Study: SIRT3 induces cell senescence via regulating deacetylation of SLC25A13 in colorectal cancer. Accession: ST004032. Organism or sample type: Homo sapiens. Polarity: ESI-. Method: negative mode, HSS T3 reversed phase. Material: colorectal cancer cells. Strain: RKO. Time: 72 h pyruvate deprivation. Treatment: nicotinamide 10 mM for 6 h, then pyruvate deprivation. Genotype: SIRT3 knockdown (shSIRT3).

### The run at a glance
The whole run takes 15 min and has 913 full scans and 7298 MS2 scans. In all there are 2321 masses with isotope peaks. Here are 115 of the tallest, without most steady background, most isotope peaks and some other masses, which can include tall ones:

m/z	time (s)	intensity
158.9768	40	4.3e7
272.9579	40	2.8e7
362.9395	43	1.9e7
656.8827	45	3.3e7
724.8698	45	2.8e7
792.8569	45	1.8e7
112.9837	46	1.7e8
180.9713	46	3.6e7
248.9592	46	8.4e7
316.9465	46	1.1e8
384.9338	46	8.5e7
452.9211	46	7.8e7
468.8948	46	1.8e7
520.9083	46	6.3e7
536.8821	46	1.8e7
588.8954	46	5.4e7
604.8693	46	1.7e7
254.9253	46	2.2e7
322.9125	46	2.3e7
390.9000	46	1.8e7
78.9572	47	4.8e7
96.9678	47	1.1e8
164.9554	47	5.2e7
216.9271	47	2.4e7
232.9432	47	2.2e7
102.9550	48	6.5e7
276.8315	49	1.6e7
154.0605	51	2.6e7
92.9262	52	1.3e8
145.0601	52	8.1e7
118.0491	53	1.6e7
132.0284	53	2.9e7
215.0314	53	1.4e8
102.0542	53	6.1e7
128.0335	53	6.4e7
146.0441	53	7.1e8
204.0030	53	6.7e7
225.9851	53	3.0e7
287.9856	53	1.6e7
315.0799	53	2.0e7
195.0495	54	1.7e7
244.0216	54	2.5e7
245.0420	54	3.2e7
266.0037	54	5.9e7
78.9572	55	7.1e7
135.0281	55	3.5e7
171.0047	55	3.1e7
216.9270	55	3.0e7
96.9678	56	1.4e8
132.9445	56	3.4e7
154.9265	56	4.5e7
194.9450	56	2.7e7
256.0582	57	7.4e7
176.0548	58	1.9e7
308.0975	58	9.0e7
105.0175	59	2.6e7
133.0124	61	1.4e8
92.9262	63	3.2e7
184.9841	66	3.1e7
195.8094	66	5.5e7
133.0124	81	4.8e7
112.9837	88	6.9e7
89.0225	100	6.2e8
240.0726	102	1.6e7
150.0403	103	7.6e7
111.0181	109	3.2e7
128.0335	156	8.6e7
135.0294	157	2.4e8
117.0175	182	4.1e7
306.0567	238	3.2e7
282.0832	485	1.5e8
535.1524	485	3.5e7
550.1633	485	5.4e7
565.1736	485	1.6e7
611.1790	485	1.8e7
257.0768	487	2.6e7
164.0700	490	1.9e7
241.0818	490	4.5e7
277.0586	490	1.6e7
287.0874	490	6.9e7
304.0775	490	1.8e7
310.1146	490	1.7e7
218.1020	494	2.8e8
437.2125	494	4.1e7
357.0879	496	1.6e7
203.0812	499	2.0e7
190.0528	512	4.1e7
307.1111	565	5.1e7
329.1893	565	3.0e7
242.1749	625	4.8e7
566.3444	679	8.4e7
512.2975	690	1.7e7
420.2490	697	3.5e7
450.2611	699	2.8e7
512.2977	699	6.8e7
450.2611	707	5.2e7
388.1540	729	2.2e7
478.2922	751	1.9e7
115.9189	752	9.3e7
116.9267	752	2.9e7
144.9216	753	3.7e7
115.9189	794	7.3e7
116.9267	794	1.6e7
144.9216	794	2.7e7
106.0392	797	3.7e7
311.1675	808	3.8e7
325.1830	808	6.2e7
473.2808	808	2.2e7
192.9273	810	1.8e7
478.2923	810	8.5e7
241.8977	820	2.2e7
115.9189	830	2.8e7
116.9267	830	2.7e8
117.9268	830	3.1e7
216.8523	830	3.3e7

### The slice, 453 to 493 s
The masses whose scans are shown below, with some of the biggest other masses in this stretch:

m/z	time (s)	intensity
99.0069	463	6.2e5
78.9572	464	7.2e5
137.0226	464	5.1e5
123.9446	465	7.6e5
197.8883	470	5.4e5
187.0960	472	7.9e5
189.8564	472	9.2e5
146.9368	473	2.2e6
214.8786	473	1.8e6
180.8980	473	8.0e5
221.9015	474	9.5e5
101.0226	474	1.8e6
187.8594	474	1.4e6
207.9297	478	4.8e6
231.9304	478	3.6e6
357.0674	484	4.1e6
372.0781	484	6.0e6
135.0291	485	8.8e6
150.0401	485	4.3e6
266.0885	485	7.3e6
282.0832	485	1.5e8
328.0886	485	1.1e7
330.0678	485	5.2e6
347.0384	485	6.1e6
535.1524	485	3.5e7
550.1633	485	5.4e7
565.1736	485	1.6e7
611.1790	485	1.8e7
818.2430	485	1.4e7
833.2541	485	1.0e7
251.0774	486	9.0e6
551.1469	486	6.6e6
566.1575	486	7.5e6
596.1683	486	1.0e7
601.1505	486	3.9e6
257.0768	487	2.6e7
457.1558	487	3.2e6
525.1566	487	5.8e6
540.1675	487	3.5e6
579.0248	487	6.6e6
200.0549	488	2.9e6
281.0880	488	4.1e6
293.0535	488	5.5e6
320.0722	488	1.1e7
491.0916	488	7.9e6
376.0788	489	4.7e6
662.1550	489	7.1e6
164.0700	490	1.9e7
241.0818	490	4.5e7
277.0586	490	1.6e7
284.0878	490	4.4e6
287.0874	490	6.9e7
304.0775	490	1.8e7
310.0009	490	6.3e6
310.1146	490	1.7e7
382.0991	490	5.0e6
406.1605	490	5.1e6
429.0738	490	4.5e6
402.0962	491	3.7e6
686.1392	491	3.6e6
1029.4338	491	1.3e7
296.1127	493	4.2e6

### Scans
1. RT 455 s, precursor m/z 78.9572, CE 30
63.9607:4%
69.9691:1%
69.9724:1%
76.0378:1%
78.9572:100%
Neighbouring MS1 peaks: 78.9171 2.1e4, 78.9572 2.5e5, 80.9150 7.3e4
Likely inorganic or metal-containing ion. Confidence 0.80.

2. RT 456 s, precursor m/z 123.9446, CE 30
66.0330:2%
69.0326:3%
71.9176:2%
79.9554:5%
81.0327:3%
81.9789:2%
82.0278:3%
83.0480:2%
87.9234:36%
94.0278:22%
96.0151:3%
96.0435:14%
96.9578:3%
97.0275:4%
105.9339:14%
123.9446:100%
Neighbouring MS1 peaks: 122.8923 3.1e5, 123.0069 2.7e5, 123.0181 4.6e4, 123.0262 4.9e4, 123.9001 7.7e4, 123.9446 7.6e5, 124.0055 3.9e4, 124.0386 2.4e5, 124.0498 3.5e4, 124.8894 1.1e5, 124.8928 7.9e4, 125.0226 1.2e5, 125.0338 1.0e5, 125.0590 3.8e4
Neutral losses: H2O to 105.9339, 2 H2O to 87.9234, CO2 to 79.9554. No confident formula. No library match.

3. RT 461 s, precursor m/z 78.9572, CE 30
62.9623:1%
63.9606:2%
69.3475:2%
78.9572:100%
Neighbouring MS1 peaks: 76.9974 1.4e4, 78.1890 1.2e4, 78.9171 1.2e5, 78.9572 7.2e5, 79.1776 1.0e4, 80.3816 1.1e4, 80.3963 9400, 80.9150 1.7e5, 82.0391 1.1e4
Likely inorganic or metal-containing ion. This scan alone may not settle the call. Confidence 0.78.

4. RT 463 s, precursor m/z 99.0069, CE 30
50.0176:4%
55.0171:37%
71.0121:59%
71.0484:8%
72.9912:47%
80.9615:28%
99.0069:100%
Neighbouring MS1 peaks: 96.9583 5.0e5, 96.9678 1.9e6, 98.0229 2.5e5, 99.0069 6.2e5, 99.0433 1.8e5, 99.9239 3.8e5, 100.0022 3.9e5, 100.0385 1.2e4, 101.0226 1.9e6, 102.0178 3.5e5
Neutral losses: CO to 71.0121, CO2 to 55.0171. No confident formula. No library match.

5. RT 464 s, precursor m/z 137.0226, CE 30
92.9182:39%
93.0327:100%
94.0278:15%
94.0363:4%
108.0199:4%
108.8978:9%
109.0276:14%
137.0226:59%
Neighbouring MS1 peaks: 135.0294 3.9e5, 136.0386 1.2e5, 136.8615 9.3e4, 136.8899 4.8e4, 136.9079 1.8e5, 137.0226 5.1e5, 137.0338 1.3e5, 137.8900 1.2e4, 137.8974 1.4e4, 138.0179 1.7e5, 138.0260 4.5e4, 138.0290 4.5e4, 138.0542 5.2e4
Neutral losses: CO to 109.0276, CO2 to 93.0327. No confident formula. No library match.

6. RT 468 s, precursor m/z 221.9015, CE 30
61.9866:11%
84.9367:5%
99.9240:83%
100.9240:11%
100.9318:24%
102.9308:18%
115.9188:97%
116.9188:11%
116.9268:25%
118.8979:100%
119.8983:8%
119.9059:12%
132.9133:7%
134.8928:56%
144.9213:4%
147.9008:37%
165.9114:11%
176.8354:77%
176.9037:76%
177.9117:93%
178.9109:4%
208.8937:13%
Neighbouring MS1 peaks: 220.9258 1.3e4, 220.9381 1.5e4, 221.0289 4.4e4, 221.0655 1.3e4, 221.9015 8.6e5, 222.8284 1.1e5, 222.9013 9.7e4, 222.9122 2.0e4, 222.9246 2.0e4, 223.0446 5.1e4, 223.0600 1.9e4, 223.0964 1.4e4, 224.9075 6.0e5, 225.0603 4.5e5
Likely inorganic or metal-containing ion. Confidence 0.80.

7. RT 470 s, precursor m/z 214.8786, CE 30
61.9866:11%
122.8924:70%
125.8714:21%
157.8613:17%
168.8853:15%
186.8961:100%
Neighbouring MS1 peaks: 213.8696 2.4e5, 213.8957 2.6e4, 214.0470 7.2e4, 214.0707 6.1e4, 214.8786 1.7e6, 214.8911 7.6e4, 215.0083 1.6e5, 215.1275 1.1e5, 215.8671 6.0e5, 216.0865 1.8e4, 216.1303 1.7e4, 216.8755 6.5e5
Likely inorganic or metal-containing ion. Confidence 0.80.

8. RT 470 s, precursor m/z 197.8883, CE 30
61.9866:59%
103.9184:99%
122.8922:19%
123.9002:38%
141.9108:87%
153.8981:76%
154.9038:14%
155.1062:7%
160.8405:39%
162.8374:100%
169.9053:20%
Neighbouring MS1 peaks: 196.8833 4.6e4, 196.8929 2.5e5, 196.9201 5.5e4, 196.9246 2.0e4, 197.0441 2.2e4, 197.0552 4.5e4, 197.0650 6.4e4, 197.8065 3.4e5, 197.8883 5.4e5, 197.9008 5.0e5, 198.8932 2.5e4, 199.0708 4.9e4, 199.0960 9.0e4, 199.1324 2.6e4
Likely inorganic or metal-containing ion. Confidence 0.80. The spectrum may be mixed.

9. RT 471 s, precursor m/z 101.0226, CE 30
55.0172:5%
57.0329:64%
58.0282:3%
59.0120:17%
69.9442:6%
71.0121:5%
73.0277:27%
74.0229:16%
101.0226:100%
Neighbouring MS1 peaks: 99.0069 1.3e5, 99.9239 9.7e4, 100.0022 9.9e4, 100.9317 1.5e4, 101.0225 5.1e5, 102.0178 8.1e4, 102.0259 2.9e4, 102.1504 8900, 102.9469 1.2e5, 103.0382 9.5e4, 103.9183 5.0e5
Neutral losses: CO to 73.0277, C2H2O to 59.0120, CO2 to 57.0329. No confident formula. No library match.

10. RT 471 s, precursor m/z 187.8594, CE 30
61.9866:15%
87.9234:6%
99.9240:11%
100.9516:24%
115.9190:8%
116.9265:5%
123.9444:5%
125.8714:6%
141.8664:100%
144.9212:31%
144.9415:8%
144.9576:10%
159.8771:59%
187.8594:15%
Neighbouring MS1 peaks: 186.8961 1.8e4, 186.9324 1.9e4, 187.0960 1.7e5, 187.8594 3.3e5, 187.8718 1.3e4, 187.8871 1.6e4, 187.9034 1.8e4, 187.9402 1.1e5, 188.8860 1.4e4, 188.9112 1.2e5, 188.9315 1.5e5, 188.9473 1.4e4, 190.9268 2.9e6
Likely inorganic or metal-containing ion. Confidence 0.80. The spectrum may be mixed.

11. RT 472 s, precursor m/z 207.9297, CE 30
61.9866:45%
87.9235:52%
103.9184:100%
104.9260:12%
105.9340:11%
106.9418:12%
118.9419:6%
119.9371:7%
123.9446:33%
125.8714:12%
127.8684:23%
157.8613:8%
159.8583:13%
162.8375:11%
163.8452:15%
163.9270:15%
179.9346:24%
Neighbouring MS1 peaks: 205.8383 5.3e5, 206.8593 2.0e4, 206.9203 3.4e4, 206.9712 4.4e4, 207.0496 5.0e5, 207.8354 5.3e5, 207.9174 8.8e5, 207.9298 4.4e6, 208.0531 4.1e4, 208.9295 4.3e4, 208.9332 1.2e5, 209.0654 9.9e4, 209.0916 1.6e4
Likely inorganic or metal-containing ion. Confidence 0.80.

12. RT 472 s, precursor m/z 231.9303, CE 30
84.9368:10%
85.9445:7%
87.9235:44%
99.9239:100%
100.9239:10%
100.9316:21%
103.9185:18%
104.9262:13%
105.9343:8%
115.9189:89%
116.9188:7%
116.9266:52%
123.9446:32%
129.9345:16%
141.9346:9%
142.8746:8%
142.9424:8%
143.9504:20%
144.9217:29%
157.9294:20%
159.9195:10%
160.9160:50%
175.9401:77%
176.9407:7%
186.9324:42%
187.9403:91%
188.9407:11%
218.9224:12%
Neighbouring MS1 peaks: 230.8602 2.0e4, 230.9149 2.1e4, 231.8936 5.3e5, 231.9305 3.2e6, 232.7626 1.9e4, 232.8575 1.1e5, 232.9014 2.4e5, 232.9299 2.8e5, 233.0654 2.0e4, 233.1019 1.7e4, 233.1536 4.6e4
Likely inorganic or metal-containing ion. Confidence 0.80.

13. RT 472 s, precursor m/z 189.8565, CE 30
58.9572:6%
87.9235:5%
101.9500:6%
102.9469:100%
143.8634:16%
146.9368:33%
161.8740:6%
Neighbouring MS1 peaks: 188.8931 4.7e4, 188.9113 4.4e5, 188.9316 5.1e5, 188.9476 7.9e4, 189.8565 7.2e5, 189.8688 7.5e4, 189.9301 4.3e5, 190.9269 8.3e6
Likely inorganic or metal-containing ion. Confidence 0.80.

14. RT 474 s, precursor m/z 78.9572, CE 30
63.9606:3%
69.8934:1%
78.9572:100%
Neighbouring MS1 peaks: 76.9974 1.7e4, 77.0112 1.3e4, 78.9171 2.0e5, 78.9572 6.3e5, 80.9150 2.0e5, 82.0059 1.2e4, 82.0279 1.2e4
Likely inorganic or metal-containing ion. This scan alone may not settle the call. Confidence 0.78.

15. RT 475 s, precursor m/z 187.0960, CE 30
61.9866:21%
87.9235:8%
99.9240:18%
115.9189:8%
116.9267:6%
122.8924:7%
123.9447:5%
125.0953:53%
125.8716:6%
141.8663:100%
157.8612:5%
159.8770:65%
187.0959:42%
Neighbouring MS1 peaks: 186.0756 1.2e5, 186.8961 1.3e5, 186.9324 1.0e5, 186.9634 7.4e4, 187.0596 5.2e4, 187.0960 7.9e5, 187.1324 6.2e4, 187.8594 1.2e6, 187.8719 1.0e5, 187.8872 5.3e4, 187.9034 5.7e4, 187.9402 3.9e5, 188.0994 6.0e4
Tentative composition C9H15O4-. Some main peaks are unassigned, so the spectrum may be mixed. The spectrum may be mixed.

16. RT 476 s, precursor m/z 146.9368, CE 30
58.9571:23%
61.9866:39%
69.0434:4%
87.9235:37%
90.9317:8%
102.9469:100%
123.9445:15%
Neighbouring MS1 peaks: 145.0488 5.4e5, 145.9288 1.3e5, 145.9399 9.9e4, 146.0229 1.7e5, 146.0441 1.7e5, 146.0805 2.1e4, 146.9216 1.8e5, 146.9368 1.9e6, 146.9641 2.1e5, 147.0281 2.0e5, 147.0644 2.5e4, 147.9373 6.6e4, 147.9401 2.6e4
Likely inorganic or metal-containing ion. Confidence 0.80.

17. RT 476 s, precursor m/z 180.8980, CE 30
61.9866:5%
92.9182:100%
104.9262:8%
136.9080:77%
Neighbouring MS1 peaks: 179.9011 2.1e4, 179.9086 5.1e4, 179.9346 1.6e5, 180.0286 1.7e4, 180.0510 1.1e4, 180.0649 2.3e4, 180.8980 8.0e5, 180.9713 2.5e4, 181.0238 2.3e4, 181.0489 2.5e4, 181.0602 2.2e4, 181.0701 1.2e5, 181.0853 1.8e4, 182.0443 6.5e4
Likely inorganic or metal-containing ion. Confidence 0.80.

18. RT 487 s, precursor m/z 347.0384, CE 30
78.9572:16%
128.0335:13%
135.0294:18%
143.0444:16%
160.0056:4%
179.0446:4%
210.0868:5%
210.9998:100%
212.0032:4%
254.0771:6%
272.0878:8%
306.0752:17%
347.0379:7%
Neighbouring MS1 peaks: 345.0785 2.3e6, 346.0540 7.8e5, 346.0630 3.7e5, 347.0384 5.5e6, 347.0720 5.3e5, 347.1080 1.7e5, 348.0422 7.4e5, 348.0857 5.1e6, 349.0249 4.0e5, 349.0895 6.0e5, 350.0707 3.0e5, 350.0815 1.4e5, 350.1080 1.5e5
Likely formula C10H13N4O8P ([M-H]-, ion C10H12N4O8P-). Confidence 0.99.
Fragment ions: 347.0379 precursor; 254.0771 C10H12N3O5- (NO3P lost); 210.9998 C5H8O7P- (C5H4N4O lost); 210.0868 C9H12N3O3- (CNO5P lost); 179.0446 C8H7N2O3- (C2H5N2O5P lost); 135.0294 C4H7O5-
Chance of each structure for C10H13N4O8P [M-H]-: inosine 3'-monophosphate, O=P(O)(O)OC1C(CO)OC(n2cnc3c(O)ncnc32)C1O, p=41%; O=C1N=CN=C2C1N=CN2C1OC(CO)C(O)C1OP(=O)(O)O, p=15%; O=c1[nH]cnc2c1ncn2C1(P(=O)(O)O)OC(CO)C(O)C1O, p=3%; not listed, p=41%

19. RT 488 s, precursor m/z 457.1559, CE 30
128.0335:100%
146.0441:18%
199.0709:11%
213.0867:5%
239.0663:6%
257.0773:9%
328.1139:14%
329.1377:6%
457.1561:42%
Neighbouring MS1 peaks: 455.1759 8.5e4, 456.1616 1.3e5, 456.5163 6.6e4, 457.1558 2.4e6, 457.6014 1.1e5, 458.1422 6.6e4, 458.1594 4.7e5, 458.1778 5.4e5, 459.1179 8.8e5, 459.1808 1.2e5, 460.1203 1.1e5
Likely formula C18H26N4O10 ([M-H]-, ion C18H25N4O10-). Confidence 0.97. Class: Polypeptides.
Fragment ions: 457.1561 precursor; 328.1139 C13H18N3O7- (C5H7NO3 lost); 257.0773 C10H13N2O6-; 239.0663 C10H11N2O5-; 213.0867 C9H13N2O4-; 199.0709 C8H11N2O4-
Chance of each structure for C18H26N4O10 [M-H]-: CC(NC(=O)C1CCC(=O)N1)C(=O)NC(CCC(=O)O)C(=O)NC(CCC(=O)O)C(=O)O (in silico), p=20%; not listed, p=80%

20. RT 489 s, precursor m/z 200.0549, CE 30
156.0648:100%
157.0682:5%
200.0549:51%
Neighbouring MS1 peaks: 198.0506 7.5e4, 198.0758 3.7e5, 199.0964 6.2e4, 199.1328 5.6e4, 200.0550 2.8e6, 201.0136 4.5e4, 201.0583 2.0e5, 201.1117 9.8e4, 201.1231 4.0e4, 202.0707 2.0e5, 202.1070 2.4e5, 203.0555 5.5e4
Ion formula C8H10NO5-; adduct and structure open. Possibly formed in the source. Confidence 0.98.
Fragment ions: 200.0549 precursor; 156.0648 C7H10NO3- (CO2 lost)

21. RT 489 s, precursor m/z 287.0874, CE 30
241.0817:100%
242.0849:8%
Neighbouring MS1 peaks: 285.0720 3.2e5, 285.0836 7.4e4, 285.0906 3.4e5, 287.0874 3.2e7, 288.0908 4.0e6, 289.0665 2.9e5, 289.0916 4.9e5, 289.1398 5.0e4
Ion formula C11H15N2O7-; adduct and structure open. Confidence 1.00. Class: Pyrimidine nucleosides.
Fragment ions: 241.0817 C10H13N2O5- (CH2O2 lost)

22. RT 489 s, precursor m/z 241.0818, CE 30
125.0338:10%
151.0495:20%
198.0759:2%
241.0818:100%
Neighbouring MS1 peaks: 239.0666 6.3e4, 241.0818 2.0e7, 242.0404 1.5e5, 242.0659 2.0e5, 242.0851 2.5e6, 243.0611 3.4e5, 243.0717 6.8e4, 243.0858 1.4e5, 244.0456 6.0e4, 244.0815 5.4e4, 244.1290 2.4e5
Appears at about the same time as scan 21, and together they fit one molecule, C10H14N2O5, as [M+HCOO]- there and [M-H]- here. Likely Thymidine, Cc1cn(C2CC(O)C(CO)O2)c(=O)[nH]c1=O (C10H14N2O5, [M-H]-). Another ion of the same compound would help confirm this. Confidence 0.72.
Fragment ions: 241.0818 precursor; 198.0759 C9H12NO4- (HNCO lost); 151.0495 C7H7N2O2- (C3H6O3 lost)

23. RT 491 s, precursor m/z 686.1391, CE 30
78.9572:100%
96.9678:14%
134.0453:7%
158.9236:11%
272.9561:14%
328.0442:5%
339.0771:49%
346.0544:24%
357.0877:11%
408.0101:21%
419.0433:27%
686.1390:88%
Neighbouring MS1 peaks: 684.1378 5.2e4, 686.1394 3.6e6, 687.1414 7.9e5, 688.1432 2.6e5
C21H35N7O13P2S, seen as [M-H]-. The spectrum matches 3'-Dephosphocoenzyme A, CC(C)(COP(=O)(O)OP(=O)(O)OCC1OC(n2cnc3c(N)ncnc32)C(O)C1O)C(O)C(=O)NCCC(=O)NCCS (MSI level 2). Class: Nucleosides, nucleotides, and analogues > Purine nucleotides.

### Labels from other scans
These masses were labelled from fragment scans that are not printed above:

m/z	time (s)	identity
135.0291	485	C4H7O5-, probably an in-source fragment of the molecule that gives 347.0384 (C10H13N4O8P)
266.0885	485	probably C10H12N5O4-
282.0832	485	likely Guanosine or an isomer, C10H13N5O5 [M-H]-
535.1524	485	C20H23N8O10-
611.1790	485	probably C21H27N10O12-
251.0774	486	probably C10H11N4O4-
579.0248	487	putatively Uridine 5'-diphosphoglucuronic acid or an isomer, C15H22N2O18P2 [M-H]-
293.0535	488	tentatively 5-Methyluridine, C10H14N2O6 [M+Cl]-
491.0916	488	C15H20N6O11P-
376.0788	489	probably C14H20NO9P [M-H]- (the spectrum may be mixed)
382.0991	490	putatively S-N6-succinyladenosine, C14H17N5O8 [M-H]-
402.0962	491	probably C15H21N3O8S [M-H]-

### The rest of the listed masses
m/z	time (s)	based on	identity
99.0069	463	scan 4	unknown
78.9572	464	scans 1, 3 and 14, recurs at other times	probably an inorganic or metal-containing ion (perhaps background, or a peak's tail)
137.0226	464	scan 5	unknown
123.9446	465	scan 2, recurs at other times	unknown (perhaps background, or a peak's tail)
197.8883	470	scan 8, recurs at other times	probably an inorganic or metal-containing ion (perhaps background, or a peak's tail)
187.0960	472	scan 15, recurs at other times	tentatively C9H15O4- (the spectrum may be mixed) (perhaps background, or a peak's tail)
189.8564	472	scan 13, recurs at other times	probably an inorganic or metal-containing ion (perhaps background, or a peak's tail)
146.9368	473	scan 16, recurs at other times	probably an inorganic or metal-containing ion (perhaps background, or a peak's tail)
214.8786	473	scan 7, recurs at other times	probably an inorganic or metal-containing ion (perhaps background, or a peak's tail)
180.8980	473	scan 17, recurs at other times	probably an inorganic or metal-containing ion (perhaps background, or a peak's tail)
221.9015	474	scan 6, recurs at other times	probably an inorganic or metal-containing ion (perhaps background, or a peak's tail)
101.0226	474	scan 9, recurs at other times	unknown (perhaps background, or a peak's tail)
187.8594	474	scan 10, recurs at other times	probably an inorganic or metal-containing ion (perhaps background, or a peak's tail)
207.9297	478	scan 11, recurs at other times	probably an inorganic or metal-containing ion (perhaps background, or a peak's tail)
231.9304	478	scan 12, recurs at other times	probably an inorganic or metal-containing ion (perhaps background, or a peak's tail)
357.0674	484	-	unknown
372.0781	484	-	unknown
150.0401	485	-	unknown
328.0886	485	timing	probably [M+HCOO]- of the molecule that gives 282.0832 (likely Guanosine or an isomer)
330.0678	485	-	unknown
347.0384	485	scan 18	probably C10H13N4O8P [M-H]-
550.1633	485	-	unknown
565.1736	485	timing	probably [2M-H]- of the molecule that gives 282.0832 (likely Guanosine or an isomer)
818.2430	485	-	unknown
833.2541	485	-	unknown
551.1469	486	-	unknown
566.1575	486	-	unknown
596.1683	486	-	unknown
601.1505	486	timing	probably [M+Cl]- of the molecule that gives 611.1790 (C20H26N10O10)
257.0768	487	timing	probably [M-H]- of the molecule that gives 293.0535 (tentatively 5-Methyluridine)
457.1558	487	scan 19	probably C18H26N4O10 [M-H]-
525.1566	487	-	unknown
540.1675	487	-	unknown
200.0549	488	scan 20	probably C8H10NO5-
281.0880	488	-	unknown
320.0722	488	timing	probably [M+NO3]- of the molecule that gives 293.0535 (tentatively 5-Methyluridine)
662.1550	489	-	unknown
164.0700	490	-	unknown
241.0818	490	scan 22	likely Thymidine, C10H14N2O5 [M-H]-
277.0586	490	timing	probably [M+Cl]- of the molecule that gives 241.0818 (likely Thymidine)
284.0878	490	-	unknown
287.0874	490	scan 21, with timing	probably [M+HCOO]- of the molecule that gives 241.0818 (likely Thymidine)
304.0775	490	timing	probably [M+NO3]- of the molecule that gives 241.0818 (likely Thymidine)
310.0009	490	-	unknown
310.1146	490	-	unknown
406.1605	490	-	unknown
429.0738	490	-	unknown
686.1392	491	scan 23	putatively 3'-Dephosphocoenzyme A, C21H35N7O13P2S [M-H]-
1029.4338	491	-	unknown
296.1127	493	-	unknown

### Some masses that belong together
- At 485 s, 3 masses probably come from one molecule, likely Guanosine or an isomer (C10H13N5O5): 282.0832 [M-H]-, 328.0886 [M+HCOO]- and 565.1736 [2M-H]-.
- At 485 s, 2 masses probably come from one molecule, C10H13N4O8P: 347.0384 [M-H]- and 135.0291 fragment.
- At 485 s, 2 masses probably come from one molecule, C20H26N10O10: 611.1790 [M+HCOO]- and 601.1505 [M+Cl]-.
- At 488 s, 3 masses probably come from one molecule, tentatively 5-Methyluridine (C10H14N2O6): 293.0535 [M+Cl]-, 257.0768 [M-H]- and 320.0722 [M+NO3]-.
- At 490 s, 4 masses probably come from one molecule, likely Thymidine (C10H14N2O5): 241.0818 [M-H]-, 287.0874 [M+HCOO]-, 277.0586 [M+Cl]- and 304.0775 [M+NO3]-.